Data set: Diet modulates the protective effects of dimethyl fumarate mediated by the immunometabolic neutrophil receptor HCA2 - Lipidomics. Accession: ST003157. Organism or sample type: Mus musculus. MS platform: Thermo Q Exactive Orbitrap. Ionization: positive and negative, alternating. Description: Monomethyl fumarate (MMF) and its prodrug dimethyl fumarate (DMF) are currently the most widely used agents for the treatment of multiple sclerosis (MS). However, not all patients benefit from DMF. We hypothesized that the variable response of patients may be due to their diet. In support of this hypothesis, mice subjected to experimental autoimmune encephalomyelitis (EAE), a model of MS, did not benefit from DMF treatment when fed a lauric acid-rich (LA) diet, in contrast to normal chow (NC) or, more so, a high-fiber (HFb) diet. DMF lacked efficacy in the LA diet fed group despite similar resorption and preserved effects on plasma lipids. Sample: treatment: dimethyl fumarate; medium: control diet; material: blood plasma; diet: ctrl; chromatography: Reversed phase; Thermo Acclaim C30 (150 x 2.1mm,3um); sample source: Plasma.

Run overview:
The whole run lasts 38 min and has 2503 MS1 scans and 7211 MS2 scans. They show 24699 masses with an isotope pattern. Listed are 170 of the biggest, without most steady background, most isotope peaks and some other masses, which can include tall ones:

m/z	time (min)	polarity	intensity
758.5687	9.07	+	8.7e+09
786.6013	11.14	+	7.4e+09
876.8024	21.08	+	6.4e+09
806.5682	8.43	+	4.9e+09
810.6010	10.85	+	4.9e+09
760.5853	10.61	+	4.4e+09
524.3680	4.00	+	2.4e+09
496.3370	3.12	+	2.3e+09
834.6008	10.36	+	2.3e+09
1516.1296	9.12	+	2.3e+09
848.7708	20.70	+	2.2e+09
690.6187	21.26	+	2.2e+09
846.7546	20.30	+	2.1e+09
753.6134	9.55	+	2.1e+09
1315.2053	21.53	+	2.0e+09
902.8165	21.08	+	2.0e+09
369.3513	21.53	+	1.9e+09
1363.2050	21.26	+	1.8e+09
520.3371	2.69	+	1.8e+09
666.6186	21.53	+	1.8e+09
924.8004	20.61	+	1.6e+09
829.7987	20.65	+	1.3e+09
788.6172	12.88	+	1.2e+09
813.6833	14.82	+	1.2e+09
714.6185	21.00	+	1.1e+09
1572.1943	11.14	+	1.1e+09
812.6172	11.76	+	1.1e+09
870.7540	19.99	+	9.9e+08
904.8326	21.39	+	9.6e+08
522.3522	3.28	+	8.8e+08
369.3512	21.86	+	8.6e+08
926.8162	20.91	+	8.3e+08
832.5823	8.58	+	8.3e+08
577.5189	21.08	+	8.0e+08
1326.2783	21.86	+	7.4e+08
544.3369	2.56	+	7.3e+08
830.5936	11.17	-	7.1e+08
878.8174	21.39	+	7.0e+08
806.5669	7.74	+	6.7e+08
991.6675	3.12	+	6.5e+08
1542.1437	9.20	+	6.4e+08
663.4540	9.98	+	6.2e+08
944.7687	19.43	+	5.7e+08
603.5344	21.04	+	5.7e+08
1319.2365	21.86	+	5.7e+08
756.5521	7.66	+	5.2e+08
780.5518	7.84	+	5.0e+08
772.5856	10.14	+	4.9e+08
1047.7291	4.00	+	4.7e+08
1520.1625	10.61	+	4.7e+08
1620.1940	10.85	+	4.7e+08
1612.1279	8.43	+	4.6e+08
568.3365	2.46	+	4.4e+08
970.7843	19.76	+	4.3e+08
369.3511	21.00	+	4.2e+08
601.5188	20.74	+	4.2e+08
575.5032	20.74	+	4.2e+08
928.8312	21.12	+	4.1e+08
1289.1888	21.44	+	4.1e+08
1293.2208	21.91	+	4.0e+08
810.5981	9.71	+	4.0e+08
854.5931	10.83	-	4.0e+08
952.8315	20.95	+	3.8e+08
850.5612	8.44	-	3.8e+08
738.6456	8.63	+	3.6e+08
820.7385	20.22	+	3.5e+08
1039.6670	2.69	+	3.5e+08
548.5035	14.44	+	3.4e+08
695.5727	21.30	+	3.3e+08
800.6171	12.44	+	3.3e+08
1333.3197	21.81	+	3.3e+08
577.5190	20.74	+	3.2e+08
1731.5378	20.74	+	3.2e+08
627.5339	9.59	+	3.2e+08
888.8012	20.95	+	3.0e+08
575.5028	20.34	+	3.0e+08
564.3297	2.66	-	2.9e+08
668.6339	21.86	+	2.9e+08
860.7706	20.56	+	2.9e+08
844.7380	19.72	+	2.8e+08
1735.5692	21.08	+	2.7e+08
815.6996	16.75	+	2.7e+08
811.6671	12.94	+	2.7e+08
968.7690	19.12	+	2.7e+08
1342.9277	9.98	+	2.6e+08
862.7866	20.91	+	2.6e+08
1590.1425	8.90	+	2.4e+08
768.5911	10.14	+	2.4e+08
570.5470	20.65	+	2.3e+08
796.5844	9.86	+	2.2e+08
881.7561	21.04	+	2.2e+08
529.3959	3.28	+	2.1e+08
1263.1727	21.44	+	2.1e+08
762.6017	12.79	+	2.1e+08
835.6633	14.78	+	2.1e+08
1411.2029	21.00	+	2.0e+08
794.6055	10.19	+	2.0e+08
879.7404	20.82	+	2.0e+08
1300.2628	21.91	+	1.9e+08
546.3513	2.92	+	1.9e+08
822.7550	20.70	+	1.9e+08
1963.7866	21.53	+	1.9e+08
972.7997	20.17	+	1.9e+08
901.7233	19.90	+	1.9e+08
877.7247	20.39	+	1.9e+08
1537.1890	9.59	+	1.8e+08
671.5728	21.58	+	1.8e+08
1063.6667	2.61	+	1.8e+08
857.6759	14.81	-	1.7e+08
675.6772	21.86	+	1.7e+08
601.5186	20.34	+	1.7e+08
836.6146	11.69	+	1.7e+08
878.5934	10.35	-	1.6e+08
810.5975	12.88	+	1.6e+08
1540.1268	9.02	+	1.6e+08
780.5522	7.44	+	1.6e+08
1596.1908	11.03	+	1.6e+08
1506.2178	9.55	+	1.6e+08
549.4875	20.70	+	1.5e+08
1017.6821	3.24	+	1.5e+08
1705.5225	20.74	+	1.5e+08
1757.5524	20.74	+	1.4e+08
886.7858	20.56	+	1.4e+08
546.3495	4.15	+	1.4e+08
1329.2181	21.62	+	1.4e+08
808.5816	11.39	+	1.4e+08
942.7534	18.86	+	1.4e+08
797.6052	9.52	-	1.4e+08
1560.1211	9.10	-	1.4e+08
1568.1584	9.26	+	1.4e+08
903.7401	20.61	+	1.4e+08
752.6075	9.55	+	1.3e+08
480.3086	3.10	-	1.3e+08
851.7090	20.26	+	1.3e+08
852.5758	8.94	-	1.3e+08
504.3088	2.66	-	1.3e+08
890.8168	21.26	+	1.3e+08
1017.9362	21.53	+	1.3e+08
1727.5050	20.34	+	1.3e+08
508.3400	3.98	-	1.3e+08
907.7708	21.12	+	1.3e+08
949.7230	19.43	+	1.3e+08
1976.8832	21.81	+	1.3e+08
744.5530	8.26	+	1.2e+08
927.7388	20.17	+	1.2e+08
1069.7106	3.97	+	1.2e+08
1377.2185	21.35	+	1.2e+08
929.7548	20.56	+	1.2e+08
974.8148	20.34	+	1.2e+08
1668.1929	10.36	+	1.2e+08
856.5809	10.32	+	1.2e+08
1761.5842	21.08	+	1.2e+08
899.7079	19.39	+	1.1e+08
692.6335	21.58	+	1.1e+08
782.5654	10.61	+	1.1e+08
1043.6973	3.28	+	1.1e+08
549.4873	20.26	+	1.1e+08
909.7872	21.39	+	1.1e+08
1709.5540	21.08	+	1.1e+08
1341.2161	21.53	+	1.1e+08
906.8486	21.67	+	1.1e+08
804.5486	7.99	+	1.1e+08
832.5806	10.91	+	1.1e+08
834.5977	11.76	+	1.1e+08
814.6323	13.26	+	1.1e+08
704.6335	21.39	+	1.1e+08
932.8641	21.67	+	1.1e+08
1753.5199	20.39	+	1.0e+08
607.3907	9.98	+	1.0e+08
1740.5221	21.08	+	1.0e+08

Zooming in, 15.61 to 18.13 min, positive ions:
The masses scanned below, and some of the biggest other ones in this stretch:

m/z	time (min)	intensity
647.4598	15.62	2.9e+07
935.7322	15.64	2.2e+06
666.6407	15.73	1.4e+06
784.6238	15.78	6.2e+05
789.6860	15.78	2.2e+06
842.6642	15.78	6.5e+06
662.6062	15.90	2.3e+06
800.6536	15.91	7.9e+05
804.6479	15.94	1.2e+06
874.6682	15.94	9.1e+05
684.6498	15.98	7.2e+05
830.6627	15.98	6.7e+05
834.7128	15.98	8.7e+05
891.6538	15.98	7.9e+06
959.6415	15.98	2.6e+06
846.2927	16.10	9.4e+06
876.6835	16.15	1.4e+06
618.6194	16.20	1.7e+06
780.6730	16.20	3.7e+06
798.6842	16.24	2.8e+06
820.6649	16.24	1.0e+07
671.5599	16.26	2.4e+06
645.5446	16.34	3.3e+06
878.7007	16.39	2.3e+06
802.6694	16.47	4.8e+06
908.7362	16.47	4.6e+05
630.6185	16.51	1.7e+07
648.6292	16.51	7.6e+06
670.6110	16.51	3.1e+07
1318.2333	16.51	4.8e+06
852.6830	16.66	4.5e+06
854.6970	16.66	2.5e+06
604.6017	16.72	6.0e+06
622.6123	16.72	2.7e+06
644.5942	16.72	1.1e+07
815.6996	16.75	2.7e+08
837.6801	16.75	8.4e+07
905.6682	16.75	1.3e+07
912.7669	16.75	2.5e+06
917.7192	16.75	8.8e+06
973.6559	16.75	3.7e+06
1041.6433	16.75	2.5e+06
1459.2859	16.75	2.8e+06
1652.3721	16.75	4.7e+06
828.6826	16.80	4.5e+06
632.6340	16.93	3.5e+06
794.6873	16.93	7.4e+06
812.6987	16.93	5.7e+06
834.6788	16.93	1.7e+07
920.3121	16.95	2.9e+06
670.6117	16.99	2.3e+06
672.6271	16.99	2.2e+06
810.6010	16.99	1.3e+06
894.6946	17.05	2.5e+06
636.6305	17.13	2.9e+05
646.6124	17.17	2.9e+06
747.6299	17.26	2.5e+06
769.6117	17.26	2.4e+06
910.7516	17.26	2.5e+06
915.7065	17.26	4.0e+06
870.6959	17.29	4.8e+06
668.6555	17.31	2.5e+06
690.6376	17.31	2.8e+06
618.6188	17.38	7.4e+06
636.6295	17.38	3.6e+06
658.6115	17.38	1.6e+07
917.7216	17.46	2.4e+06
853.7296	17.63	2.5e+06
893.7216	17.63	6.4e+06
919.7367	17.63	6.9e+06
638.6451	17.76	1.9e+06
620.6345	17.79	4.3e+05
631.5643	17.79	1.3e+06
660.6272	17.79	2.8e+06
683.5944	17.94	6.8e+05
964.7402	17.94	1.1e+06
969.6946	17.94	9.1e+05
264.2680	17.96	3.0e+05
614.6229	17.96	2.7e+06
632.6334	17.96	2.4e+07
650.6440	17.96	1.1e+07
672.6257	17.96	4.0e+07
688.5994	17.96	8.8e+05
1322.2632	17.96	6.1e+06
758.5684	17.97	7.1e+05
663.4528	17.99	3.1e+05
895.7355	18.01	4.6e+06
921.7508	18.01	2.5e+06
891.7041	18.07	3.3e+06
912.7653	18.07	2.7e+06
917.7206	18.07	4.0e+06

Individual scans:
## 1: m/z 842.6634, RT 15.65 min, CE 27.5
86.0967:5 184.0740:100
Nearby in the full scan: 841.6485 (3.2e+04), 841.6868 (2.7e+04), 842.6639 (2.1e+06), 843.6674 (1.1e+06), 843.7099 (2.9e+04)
Ion C48H93NO8P+, likely [M+H]+ of C48H92NO8P; structure open. (p = 0.99). Class: Glycerophospholipids.
Assigned peaks: m/z 86.0967 C5H12N+ | m/z 184.0740 C5H15NO4P+

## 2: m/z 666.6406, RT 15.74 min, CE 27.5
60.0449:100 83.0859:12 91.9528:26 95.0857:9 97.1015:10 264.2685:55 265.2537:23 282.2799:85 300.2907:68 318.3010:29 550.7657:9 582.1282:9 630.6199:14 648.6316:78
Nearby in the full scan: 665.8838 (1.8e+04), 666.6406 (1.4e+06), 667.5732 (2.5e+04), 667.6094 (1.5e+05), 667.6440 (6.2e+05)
Ion C42H84NO4+, likely [M+H]+ of C42H83NO4; structure open. (p = 0.95).
Assigned peaks: m/z 60.0449 C2H6NO+ | m/z 83.0859 C6H11+ | m/z 95.0857 C7H11+ | m/z 97.1015 C7H13+ | m/z 264.2685 C18H34N+ | m/z 265.2537 C18H33O+ | m/z 282.2799 C18H36NO+ | m/z 300.2907 C18H38NO2+ | m/z 318.3010 C18H40NO3+ | m/z 630.6199 C42H80NO2+ | m/z 648.6316 C42H82NO3+

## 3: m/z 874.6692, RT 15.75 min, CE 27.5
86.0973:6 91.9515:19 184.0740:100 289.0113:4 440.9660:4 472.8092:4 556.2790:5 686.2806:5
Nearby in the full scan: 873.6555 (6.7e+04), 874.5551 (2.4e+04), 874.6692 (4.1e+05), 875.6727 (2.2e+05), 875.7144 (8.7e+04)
Level 3: PC O-44:7 | C52H92NO7P | [M+H]+.
Assigned peaks: m/z 86.0973 C5H12N+ | m/z 184.0740 C5H15NO4P+

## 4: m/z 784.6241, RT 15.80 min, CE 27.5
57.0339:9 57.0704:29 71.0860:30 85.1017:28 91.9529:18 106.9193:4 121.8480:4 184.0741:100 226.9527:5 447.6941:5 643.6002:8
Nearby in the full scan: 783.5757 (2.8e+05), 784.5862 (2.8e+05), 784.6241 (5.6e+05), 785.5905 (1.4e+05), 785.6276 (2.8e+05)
Formula only (level 4): ion C45H87NO7P+; adduct uncertain.
Assigned peaks: m/z 57.0339 C3H5O+ | m/z 57.0704 C4H9+ | m/z 71.0860 C5H11+ | m/z 85.1017 C6H13+ | m/z 184.0741 C5H15NO4P+

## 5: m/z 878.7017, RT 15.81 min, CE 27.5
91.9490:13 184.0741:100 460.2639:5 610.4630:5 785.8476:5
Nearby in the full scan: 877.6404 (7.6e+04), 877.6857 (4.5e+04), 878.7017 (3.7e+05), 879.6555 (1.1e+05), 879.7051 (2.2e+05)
Level 3: PC O-44:5 | C52H96NO7P | [M+H]+.
Assigned peaks: m/z 184.0741 C5H15NO4P+ | m/z 610.4630 C35H65NO5P+

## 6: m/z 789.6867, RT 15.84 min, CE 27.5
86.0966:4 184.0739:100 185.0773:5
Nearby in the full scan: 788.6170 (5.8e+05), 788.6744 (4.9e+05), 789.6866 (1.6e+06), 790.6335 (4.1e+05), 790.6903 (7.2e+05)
SM 40:0;O2, C45H93N2O6P, [M+H]+; sphingomyelin by its class-specific fragments.
Assigned peaks: m/z 86.0966 C5H12N+ | m/z 184.0739 C5H15NO4P+

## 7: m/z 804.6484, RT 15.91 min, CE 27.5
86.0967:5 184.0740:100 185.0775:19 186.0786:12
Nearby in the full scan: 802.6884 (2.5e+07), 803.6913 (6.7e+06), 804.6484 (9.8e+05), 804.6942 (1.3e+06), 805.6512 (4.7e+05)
Ion C45H91NO8P+, likely [M+H]+ of C45H90NO8P; structure open. (p = 0.99). Class: Glycerophospholipids.
Assigned peaks: m/z 86.0967 C5H12N+ | m/z 184.0740 C5H15NO4P+

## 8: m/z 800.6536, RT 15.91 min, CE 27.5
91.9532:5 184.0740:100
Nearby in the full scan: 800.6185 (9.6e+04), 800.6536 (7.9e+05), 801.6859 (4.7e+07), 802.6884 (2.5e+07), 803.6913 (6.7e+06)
Level 3: PC O-38:2 | C46H90NO7P | [M+H]+. Only the total of carbons and double bonds is known.
Assigned peaks: m/z 184.0740 C5H15NO4P+

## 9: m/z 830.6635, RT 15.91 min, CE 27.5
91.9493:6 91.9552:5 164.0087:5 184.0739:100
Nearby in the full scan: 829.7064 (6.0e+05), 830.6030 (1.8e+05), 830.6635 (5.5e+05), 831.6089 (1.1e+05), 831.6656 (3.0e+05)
Fragments are those of a phosphatidylcholine. Mass fits PC 39:1, C47H92NO8P, as [M+H]+.
Assigned peaks: m/z 184.0739 C5H15NO4P+

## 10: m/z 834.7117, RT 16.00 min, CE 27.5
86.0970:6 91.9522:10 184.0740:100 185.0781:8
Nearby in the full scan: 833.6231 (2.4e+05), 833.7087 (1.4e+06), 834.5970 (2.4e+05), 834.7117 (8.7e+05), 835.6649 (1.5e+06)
Probably SM 42:0;O3, C47H97N2O7P, as [M+H]+. The selected precursor is its M+1 isotope peak. (p = 0.78)

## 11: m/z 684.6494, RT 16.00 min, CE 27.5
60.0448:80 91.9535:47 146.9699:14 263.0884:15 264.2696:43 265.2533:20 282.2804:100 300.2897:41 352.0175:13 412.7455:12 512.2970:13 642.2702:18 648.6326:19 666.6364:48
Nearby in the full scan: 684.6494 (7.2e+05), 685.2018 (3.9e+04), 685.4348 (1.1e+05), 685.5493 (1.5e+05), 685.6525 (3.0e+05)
Ion C42H86NO5+, likely [M+H]+ of C42H85NO5; structure open. (p = 0.94). Class: Sphingolipids.
Assigned peaks: m/z 60.0448 C2H6NO+ | m/z 264.2696 C18H34N+ | m/z 265.2533 C18H33O+ | m/z 282.2804 C18H36NO+ | m/z 300.2897 C18H38NO2+ | m/z 648.6326 C42H82NO3+

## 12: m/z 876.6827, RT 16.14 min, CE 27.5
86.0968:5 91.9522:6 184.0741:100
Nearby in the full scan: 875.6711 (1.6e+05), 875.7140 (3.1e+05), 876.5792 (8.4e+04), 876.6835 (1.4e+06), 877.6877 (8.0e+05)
ether phosphatidylcholine; PC O-44:6; C52H94NO7P; [M+H]+.
Assigned peaks: m/z 86.0968 C5H12N+ | m/z 184.0741 C5H15NO4P+

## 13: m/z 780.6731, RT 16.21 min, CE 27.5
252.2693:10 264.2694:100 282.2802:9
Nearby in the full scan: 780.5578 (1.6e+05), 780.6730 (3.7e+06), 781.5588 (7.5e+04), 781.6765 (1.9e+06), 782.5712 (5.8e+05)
Ion C47H90NO7+, likely [M+H-H2O]+ of C47H91NO8; structure open. (p = 0.99).
Assigned peaks: m/z 252.2693 C17H34N+ | m/z 264.2694 C18H34N+ | m/z 282.2802 C18H36NO+

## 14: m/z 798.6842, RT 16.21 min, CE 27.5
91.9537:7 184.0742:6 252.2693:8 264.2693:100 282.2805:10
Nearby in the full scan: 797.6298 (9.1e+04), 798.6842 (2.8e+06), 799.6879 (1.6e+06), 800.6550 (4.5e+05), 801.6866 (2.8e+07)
The fragments point to hexosylceramide: HexCer 18:1;O2/23:0, C47H91NO8, [M+H]+.
Assigned peaks: m/z 252.2693 C17H34N+ | m/z 264.2693 C18H34N+ | m/z 282.2805 C18H36NO+

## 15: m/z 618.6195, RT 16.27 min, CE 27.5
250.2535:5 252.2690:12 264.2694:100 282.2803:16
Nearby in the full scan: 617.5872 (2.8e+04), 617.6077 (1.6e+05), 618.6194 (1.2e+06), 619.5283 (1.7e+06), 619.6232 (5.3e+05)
Fragments are those of a ceramide. Mass fits Cer 18:1;O2/23:0, C41H81NO3, as [M+H-H2O]+.
Assigned peaks: m/z 250.2535 C17H32N+ | m/z 252.2690 C17H34N+ | m/z 264.2694 C18H34N+ | m/z 282.2803 C18H36NO+

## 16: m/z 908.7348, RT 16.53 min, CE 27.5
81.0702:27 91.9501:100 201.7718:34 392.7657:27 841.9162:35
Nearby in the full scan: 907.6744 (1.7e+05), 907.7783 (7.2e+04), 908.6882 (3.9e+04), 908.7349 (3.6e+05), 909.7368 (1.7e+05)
Ion formula probably C57H98NO7+. This ion alone may not settle the call. Some main peaks are unassigned, so the spectrum may be mixed.

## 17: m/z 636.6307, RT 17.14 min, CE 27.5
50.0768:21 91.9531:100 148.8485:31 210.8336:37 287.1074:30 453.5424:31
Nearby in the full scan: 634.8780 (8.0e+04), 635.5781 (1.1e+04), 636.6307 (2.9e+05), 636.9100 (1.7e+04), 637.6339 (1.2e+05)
Reads as inorganic or metal-containing ion. (p = 0.65)

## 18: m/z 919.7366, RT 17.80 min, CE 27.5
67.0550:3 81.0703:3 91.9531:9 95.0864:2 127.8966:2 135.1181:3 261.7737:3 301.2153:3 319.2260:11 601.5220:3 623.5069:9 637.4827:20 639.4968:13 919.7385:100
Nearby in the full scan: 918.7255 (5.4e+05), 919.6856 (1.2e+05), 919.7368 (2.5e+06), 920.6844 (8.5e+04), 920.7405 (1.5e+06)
Ion C57H100NaO7+, likely [M+Na]+ of C57H100O7; structure open. (p = 0.93). Class: Glycerolipids.
Assigned peaks: m/z 67.0550 C5H7+ | m/z 81.0703 C6H9+ | m/z 95.0864 C7H11+ | m/z 135.1181 C10H15+ | m/z 919.7385 precursor

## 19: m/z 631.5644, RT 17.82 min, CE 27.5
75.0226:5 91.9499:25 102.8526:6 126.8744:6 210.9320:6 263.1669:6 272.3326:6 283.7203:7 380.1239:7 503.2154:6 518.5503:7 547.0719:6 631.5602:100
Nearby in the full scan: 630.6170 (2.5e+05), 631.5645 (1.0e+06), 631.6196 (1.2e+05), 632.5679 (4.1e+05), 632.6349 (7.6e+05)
Ion formula probably C39H76NaO4+. This ion alone may not settle the call.

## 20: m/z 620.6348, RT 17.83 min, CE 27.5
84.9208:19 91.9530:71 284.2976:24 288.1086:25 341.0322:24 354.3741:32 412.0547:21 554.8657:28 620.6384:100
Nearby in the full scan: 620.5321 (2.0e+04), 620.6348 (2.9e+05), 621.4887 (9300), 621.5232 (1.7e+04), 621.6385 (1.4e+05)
Ion formula probably C41H82NO2+. A better scan would help confirm this. Some main peaks are unassigned, so the spectrum may be mixed.

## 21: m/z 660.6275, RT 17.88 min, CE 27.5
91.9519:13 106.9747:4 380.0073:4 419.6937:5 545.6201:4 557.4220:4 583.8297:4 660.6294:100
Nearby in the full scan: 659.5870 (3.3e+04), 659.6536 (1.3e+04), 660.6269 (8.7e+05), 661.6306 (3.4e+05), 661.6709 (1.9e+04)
Composition C41H83NNaO3+; not identified further. This ion alone may not settle the call.

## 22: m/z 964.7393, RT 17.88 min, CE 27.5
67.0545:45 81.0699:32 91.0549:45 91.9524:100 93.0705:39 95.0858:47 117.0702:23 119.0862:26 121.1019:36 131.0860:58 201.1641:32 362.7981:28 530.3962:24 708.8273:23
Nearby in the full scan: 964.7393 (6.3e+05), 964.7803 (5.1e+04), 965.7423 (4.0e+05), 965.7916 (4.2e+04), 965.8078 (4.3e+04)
Composition C63H98NO6+; not identified further. (p = 1.00).
Assigned peaks: m/z 67.0545 C5H7+ | m/z 81.0699 C6H9+ | m/z 91.0549 C7H7+ | m/z 93.0705 C7H9+ | m/z 95.0858 C7H11+ | m/z 117.0702 C9H9+ | m/z 119.0862 C9H11+ | m/z 121.1019 C9H13+ | m/z 131.0860 C10H11+ | m/z 201.1641 C15H21+

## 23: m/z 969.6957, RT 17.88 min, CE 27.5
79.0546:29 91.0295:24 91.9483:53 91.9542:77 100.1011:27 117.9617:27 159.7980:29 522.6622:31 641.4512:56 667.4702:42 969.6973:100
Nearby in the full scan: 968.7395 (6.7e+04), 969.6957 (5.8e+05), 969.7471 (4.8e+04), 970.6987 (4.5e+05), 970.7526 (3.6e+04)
Composition C63H94NaO6+; not identified further. This ion alone may not settle the call. Some main peaks are unassigned, so the spectrum may be mixed.

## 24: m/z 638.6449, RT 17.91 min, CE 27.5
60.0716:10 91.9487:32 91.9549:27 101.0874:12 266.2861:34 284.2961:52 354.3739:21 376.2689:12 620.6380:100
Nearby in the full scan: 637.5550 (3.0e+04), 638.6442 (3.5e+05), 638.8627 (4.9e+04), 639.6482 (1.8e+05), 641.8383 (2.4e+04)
A weak lead: Cer 41:0;O2, C41H83NO3, [M+H]+. (p = 0.51).
Assigned peaks: m/z 266.2861 C18H36N+ | m/z 284.2961 C18H38NO+ | m/z 354.3739 C23H48NO+ | m/z 620.6380 C41H82NO2+

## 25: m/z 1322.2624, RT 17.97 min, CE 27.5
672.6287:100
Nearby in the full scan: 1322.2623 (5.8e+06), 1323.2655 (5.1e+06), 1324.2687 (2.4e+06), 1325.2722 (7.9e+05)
Ion formula probably C84H166N2NaO6+. This ion alone may not settle the call. Some main peaks are unassigned, so the spectrum may be mixed.

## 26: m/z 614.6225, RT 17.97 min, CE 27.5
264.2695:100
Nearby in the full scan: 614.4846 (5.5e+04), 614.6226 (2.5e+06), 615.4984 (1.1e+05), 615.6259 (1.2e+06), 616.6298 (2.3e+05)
Ion C42H80NO+, likely [M+H-2H2O]+ of C42H83NO3; structure open. (p = 0.83).
Assigned peaks: m/z 264.2695 C18H34N+

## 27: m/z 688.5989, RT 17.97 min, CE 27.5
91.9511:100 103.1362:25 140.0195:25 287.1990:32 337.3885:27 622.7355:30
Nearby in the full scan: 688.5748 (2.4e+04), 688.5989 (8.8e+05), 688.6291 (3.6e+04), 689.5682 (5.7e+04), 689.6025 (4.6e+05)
Ion formula probably C42H83KNO3+. This ion alone may not settle the call. Some main peaks are unassigned, so the spectrum may be mixed.

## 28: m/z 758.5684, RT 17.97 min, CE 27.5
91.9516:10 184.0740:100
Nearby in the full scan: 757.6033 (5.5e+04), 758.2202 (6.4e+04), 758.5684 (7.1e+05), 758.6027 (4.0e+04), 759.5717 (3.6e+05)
Level 3: PC 34:2 | C42H80NO8P | [M+H]+.
Assigned peaks: m/z 184.0740 C5H15NO4P+

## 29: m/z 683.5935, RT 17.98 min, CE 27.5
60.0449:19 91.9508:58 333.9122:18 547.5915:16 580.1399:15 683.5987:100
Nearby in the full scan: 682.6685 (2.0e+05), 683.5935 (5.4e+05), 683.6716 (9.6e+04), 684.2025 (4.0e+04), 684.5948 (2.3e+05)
Reads as inorganic or metal-containing ion. (p = 0.65)

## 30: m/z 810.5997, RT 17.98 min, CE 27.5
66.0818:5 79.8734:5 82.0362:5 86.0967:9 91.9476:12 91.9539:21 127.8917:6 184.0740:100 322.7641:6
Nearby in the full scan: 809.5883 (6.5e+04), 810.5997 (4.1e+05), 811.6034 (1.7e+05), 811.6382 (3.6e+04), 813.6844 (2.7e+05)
PC 38:4, C46H84NO8P, [M+H]+; phosphatidylcholine by its class-specific fragments. Sum composition; the individual chains are not resolved.
Assigned peaks: m/z 86.0967 C5H12N+ | m/z 184.0740 C5H15NO4P+

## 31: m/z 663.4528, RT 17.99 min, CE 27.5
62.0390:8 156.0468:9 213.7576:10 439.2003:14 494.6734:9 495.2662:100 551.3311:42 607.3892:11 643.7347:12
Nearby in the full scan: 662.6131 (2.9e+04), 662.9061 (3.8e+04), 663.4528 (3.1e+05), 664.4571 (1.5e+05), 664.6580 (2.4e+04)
[M+H]+ of C42H63O4P; probably Tris(2,4-di-tert-butylphenyl)phosphate, CC(C)(C)c1ccc(OP(=O)(Oc2ccc(C(C)(C)C)cc2C(C)(C)C)Oc2ccc(C(C)(C)C)cc2C(C)(C)C)c(C(C)(C)C)c1 or a near isomer. (p = 0.73). Class: Organic phosphoric acids and derivatives.
Chance of each structure for C42H63O4P [M+H]+: 0.48 Tris(2,4-di-tert-butylphenyl)phosphate, CC(C)(C)c1ccc(OP(=O)(Oc2ccc(C(C)(C)C)cc2C(C)(C)C)Oc2ccc(C(C)(C)C)cc2C(C)(C)C)c(C(C)(C)C)c1 | 0.04 tris(3,5-ditert-butylphenyl) phosphate, CC(C)(C)c1cc(OP(=O)(Oc2cc(C(C)(C)C)cc(C(C)(C)C)c2)Oc2cc(C(C)(C)C)cc(C(C)(C)C)c2)cc(C(C)(C)C)c1 | 0.48 something else
Assigned peaks: m/z 495.2662 C30H40O4P+ | m/z 551.3311 C34H48O4P+ | m/z 607.3892 C38H56O4P+

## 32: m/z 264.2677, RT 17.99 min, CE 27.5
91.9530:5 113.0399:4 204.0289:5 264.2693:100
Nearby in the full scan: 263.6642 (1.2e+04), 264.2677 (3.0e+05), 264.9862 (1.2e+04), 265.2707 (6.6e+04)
Ion formula probably C18H34N+. May be an in-source fragment.

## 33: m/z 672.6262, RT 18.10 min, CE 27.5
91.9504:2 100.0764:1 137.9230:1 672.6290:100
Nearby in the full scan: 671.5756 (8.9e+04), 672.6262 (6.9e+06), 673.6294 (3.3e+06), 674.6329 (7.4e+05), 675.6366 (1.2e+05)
Comes out with scan 27, and the two masses fit one molecule, C42H83NO3, as [M+K]+ there and [M+Na]+ here. The ion is then C42H83NNaO3+.

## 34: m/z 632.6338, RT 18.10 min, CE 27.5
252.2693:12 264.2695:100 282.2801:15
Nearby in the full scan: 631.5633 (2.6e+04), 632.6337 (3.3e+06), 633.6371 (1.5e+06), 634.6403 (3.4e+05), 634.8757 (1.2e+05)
Lipid: Cer 18:1;O2/24:0 (C42H83NO3, [M+H-H2O]+).
Assigned peaks: m/z 252.2693 C17H34N+ | m/z 264.2695 C18H34N+ | m/z 282.2801 C18H36NO+

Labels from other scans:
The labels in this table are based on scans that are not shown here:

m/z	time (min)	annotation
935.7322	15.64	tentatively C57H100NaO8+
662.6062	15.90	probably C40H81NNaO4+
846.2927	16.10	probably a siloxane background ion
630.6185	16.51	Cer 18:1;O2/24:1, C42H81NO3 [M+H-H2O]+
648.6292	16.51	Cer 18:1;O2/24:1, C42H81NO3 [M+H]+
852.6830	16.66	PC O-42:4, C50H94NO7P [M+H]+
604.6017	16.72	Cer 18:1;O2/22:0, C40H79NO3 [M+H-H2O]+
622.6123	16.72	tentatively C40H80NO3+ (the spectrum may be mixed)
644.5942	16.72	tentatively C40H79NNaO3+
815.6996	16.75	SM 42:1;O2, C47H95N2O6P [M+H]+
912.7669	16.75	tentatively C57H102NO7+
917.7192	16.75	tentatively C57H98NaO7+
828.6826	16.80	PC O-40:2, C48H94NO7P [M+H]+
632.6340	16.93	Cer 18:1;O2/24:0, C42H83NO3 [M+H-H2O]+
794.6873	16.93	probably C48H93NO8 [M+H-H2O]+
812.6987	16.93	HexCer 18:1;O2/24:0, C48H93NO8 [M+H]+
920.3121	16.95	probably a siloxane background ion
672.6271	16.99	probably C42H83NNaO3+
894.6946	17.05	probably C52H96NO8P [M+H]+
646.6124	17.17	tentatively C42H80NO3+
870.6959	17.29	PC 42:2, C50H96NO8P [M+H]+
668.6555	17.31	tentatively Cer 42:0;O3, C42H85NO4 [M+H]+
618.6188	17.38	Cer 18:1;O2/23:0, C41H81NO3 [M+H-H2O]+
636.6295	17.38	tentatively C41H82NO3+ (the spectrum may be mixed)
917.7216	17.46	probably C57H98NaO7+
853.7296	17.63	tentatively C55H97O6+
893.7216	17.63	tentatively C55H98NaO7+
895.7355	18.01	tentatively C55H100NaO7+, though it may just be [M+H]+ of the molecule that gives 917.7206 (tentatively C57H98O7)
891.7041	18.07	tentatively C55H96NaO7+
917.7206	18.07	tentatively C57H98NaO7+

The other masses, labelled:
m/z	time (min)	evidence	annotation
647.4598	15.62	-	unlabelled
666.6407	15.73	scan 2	probably C42H83NO4 [M+H]+
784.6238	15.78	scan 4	C45H87NO7P+
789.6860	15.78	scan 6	SM 40:0;O2, C45H93N2O6P [M+H]+
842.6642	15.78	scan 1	probably C48H92NO8P [M+H]+
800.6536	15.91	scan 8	PC O-38:2, C46H90NO7P [M+H]+
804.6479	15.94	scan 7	probably C45H90NO8P [M+H]+
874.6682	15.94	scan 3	PC O-44:7, C52H92NO7P [M+H]+
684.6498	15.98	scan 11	probably C42H85NO5 [M+H]+
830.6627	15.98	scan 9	PC 39:1, C47H92NO8P [M+H]+
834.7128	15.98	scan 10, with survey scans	probably an isotope peak of 833.7092
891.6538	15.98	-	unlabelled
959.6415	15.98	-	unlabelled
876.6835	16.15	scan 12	PC O-44:6, C52H94NO7P [M+H]+
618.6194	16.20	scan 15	Cer 18:1;O2/23:0, C41H81NO3 [M+H-H2O]+
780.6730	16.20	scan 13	probably C47H91NO8 [M+H-H2O]+
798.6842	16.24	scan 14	HexCer 18:1;O2/23:0, C47H91NO8 [M+H]+
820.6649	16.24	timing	probably [M+Na]+ of the molecule that gives 798.6842 (HexCer 18:1;O2/23:0)
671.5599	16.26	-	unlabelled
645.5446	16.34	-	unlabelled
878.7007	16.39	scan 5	PC O-44:5, C52H96NO7P [M+H]+
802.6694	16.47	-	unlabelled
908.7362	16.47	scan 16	tentatively C57H98NO7+ (the spectrum may be mixed)
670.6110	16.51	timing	probably [M+Na]+ of the molecule that gives 648.6292 (Cer 18:1;O2/24:1)
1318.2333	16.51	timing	probably [2M+Na]+ of the molecule that gives 648.6292 (Cer 18:1;O2/24:1)
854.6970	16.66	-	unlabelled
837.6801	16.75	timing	probably [M+Na]+ of the molecule that gives 815.6996 (SM 42:1;O2)
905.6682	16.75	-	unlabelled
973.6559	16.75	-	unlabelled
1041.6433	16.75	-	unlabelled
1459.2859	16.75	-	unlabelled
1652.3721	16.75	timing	probably [2M+Na]+ of the molecule that gives 815.6996 (SM 42:1;O2)
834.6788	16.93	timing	probably [M+Na]+ of the molecule that gives 812.6987 (HexCer 18:1;O2/24:0)
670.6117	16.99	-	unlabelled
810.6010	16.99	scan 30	PC 38:4, C46H84NO8P [M+H]+
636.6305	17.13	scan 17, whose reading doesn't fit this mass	unlabelled
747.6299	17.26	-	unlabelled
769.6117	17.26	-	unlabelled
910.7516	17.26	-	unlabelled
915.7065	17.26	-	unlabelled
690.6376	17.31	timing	probably [M+Na]+ of the molecule that gives 668.6555 (tentatively Cer 42:0;O3)
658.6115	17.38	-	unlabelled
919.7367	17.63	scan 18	probably C57H100O7 [M+Na]+
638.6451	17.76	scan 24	tentatively Cer 41:0;O2, C41H83NO3 [M+H]+
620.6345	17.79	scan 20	tentatively C41H82NO2+ (the spectrum may be mixed)
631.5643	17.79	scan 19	tentatively C39H76NaO4+
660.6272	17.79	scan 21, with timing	probably [M+Na]+ of the molecule that gives 638.6451 (tentatively Cer 41:0;O2)
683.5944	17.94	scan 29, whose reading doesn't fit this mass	unlabelled
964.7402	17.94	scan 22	C63H98NO6+
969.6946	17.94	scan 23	probably C63H94NaO6+ (the spectrum may be mixed)
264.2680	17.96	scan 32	tentatively C18H34N+
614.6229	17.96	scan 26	probably C42H83NO3 [M+H-2H2O]+
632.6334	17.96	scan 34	Cer 18:1;O2/24:0, C42H83NO3 [M+H-H2O]+
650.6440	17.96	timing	probably [M+H]+ of the molecule that gives 672.6257 (tentatively C42H83NO3)
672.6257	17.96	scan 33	tentatively C42H83NNaO3+, which with 650.6440 and 688.5994 fits [M+Na]+ of C42H83NO3
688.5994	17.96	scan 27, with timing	probably [M+K]+ of the molecule that gives 672.6257 (tentatively C42H83NO3)
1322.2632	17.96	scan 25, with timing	probably [2M+Na]+ of the molecule that gives 632.6334 (Cer 18:1;O2/24:0)
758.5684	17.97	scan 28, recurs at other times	PC 34:2, C42H80NO8P [M+H]+ (perhaps background, or a peak's tail)
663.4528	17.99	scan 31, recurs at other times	likely Tris(2,4-di-tert-butylphenyl)phosphate or an isomer, C42H63O4P [M+H]+, usually a lab contaminant (perhaps background, or a peak's tail)
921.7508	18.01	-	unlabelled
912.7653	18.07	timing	probably [M+NH4]+ of the molecule that gives 917.7206 (tentatively C57H98O7)

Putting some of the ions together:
- At 16.24 min, 2 masses probably come from one molecule, HexCer 18:1;O2/23:0 (C47H91NO8): 798.6842 [M+H]+ and 820.6649 [M+Na]+.
- At 16.51 min, 3 masses probably come from one molecule, Cer 18:1;O2/24:1 (C42H81NO3): 648.6292 [M+H]+, 670.6110 [M+Na]+ and 1318.2333 [2M+Na]+.
- At 16.75 min, 3 masses probably come from one molecule, SM 42:1;O2 (C47H95N2O6P): 815.6996 [M+H]+, 837.6801 [M+Na]+ and 1652.3721 [2M+Na]+.
- At 16.93 min, 2 masses probably come from one molecule, HexCer 18:1;O2/24:0 (C48H93NO8): 812.6987 [M+H]+ and 834.6788 [M+Na]+.
- At 17.31 min, 2 masses probably come from one molecule, tentatively Cer 42:0;O3 (C42H85NO4): 668.6555 [M+H]+ and 690.6376 [M+Na]+.
- At 17.76 min, 2 masses probably come from one molecule, tentatively Cer 41:0;O2 (C41H83NO3): 638.6451 [M+H]+ and 660.6272 [M+Na]+.
- At 17.96 min, 2 masses probably come from one molecule, Cer 18:1;O2/24:0 (C42H83NO3): 632.6334 [M+H-H2O]+ and 1322.2632 [2M+Na]+.
- At 17.96 min, 3 masses probably come from one molecule, C42H83NO3: 672.6257 [M+Na]+, 650.6440 [M+H]+ and 688.5994 [M+K]+.
- At 18.07 min, 2 masses probably come from one molecule, C57H98O7: 917.7206 [M+Na]+ and 912.7653 [M+NH4]+.